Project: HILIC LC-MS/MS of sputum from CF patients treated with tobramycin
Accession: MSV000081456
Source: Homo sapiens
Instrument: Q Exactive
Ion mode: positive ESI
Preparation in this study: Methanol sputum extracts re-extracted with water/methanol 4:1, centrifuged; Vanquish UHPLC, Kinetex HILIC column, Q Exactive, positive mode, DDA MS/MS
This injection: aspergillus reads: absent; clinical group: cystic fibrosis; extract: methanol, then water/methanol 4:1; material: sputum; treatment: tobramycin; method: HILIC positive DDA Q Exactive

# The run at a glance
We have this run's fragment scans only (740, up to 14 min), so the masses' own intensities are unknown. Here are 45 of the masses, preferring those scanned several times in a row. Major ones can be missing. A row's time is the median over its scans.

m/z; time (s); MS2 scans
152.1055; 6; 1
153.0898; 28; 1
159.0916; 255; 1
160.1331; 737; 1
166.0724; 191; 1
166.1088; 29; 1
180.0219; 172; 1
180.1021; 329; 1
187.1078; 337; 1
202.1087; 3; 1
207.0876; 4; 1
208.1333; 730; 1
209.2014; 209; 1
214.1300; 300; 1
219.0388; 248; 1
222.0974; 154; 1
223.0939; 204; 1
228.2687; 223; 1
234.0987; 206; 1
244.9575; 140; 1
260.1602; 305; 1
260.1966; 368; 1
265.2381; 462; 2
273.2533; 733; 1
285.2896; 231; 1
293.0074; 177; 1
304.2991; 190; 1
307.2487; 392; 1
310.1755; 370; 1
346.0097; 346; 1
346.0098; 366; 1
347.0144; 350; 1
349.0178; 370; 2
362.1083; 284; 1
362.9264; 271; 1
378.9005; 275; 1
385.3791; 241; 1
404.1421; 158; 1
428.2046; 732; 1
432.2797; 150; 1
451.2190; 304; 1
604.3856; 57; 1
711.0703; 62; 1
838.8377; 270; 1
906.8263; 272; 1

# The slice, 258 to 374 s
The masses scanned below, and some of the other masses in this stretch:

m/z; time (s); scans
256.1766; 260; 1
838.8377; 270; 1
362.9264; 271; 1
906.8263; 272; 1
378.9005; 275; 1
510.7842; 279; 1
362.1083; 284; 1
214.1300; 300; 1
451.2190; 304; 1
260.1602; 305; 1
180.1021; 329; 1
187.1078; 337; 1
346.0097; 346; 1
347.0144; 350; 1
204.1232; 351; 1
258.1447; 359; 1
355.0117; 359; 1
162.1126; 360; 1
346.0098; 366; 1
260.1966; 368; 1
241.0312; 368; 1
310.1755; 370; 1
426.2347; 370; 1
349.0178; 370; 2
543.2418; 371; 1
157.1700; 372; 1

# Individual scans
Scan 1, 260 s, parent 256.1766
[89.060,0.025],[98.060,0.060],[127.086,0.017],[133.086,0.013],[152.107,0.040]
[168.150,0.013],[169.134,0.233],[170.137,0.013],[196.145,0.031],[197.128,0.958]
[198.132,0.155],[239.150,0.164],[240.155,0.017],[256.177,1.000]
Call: C11H22N5O2+; most likely C11H21N5O2 as [M+H]+. No structure assigned.
Chance of each structure for C11H21N5O2 [M+H]+: 18% CC(C)C1NC(=O)C(CCCNC(=N)N)NC1=O (in silico); 82% none of these
Peaks: m/z 256.177 C11H22N5O2+ precursor; m/z 239.150 C11H19N4O2+ (loss of NH3); m/z 197.128 C10H17N2O2+ (loss of CH5N3); m/z 169.134 C9H17N2O+ (loss of C2H5N3O); m/z 152.107 C9H14NO+; m/z 98.060 C5H8NO+

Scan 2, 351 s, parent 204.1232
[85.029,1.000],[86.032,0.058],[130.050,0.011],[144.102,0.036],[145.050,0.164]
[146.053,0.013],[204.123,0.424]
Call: Ion formula C9H18NO4+; adduct and structure open.
Peaks: m/z 204.123 C9H18NO4+ precursor; m/z 145.050 C6H9O4+ (loss of C3H9N); m/z 85.029 C4H5O2+

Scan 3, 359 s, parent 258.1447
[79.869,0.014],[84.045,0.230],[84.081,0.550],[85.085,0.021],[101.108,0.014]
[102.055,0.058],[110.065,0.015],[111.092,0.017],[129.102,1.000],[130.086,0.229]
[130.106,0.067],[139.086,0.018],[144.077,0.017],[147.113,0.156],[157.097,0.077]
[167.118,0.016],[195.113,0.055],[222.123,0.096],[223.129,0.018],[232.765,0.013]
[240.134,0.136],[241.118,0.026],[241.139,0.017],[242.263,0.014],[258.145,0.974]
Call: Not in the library, but it fragments like a known compound (NC(CCCCNC(=O)CCC(N)C(=O)O)C(=O)O) offset by -18.0106 = -H2O. Ion formula C11H20N3O4+. Most simply water lost: an anhydro form, or an in-source dehydration ion of the same compound, position undetermined. The formula is firmer than the structure.
Peaks: m/z 258.145 C11H20N3O4+ precursor; m/z 241.118 C11H17N2O4+ (loss of NH3); m/z 240.134 C11H18N3O3+ (loss of H2O); m/z 195.113 C10H15N2O2+ (loss of CH5NO2); m/z 167.118 C9H15N2O+ (loss of C2H5NO3); m/z 147.113 C6H15N2O2+; m/z 130.086 C6H12NO2+; m/z 129.102 C6H13N2O+; m/z 111.092 C6H11N2+; m/z 102.055 C4H8NO2+; m/z 101.108 C5H13N2+; m/z 84.081 C5H10N+; m/z 84.045 C4H6NO+

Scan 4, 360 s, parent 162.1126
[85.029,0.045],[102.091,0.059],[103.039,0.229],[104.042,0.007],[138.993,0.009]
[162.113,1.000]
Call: Ion formula C7H16NO3+; adduct and structure open.
Peaks: m/z 162.113 C7H16NO3+ precursor; m/z 103.039 C4H7O3+ (loss of C3H9N); m/z 102.091 C5H12NO+ (loss of C2H4O2); m/z 85.029 C4H5O2+

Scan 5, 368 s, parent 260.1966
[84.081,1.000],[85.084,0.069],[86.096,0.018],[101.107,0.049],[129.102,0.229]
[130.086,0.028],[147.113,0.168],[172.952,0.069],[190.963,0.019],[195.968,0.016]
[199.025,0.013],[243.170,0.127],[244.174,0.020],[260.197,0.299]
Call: Neutral formula C12H25N3O3 ([M+H]+); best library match H-Lys-Leu-OH, SMILES O=C(O)C(CC(C)C)NC(=O)C(N)CCCCN. Stereochemistry is not determined.
Peaks: m/z 260.197 C12H26N3O3+ precursor; m/z 243.170 C12H23N2O3+ (loss of NH3); m/z 147.113 C6H15N2O2+; m/z 130.086 C6H12NO2+; m/z 129.102 C6H13N2O+; m/z 101.107 C5H13N2+; m/z 86.096 C5H12N+; m/z 84.081 C5H10N+

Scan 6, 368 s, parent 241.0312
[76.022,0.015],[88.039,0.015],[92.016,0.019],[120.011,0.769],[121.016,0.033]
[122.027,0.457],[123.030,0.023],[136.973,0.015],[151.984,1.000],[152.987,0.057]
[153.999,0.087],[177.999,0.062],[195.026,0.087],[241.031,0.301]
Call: C6H12N2O4S2, seen as [M+H]+. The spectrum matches Cystine, NC(CSSCC(N)C(=O)O)C(=O)O (MSI level 2).
Peaks: m/z 241.031 C6H13N2O4S2+ precursor; m/z 195.026 C5H11N2O2S2+ (loss of CH2O2); m/z 177.999 C5H8NO2S2+ (loss of CH5NO2); m/z 153.999 C3H8NO2S2+ (loss of C3H5NO2); m/z 151.984 C3H6NO2S2+ (loss of C3H7NO2); m/z 136.973 C3H5O2S2+; m/z 122.027 C3H8NO2S+; m/z 120.011 C3H6NO2S+; m/z 92.016 C2H6NOS+; m/z 88.039 C3H6NO2+

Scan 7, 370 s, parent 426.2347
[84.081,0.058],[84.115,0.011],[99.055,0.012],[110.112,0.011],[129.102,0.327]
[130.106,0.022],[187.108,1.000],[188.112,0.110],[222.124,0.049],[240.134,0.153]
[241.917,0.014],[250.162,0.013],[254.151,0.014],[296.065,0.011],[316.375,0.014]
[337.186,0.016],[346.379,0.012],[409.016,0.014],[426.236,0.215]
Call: C19H32N5O6+; most likely C19H31N5O6 as [M+H]+. No structure assigned.
Chance of each structure for C19H31N5O6 [M+H]+: 20% CC(NC(=O)C1CCCN1C(=O)C(CCCCN)NC(=O)C1CCC(=O)N1)C(=O)O (in silico); 80% none of these
Peaks: m/z 426.236 C19H32N5O6+ precursor; m/z 240.134 C11H18N3O3+; m/z 222.124 C11H16N3O2+; m/z 187.108 C8H15N2O3+; m/z 129.102 C6H13N2O+; m/z 84.081 C5H10N+

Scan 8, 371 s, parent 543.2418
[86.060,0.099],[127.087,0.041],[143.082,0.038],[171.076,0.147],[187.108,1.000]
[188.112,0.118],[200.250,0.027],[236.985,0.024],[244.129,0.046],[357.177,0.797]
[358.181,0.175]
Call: C22H35N6O10+; most likely C22H34N6O10 as [M+H]+. No structure assigned.
Peaks: m/z 357.177 C15H25N4O6+; m/z 244.129 C10H18N3O4+; m/z 187.108 C8H15N2O3+; m/z 171.076 C7H11N2O3+; m/z 127.087 C6H11N2O+; m/z 86.060 C4H8NO+

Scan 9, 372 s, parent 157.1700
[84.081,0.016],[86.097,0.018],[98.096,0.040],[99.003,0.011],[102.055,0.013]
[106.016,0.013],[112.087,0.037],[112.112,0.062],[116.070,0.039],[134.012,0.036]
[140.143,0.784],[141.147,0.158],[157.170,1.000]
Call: C9H21N2+; most likely C9H20N2 as [M+H]+. No structure assigned.
Peaks: m/z 157.170 C9H21N2+ precursor; m/z 140.143 C9H18N+ (loss of NH3); m/z 112.112 C7H14N+ (loss of C2H7N); m/z 98.096 C6H12N+ (loss of C3H9N)

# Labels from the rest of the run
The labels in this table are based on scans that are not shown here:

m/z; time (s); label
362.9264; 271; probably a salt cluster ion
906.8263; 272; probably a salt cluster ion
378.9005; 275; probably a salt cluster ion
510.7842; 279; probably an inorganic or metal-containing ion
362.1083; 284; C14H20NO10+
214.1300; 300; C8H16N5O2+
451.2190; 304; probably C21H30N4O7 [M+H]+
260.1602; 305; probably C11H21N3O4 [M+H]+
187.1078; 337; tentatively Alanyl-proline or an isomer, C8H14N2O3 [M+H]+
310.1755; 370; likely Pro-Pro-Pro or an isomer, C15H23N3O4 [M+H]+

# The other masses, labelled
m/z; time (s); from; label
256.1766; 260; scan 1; probably C11H21N5O2 [M+H]+
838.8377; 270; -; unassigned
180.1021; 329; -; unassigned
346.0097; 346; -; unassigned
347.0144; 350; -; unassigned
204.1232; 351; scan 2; C9H18NO4+
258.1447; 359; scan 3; C11H20N3O4+
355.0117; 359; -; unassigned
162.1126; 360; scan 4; C7H16NO3+
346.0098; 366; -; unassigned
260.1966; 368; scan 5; putatively H-Lys-Leu-OH or an isomer, C12H25N3O3 [M+H]+
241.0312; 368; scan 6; putatively Cystine, C6H12N2O4S2 [M+H]+
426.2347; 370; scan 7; probably C19H31N5O6 [M+H]+
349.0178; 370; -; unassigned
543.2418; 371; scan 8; probably C22H34N6O10 [M+H]+
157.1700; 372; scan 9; probably C9H20N2 [M+H]+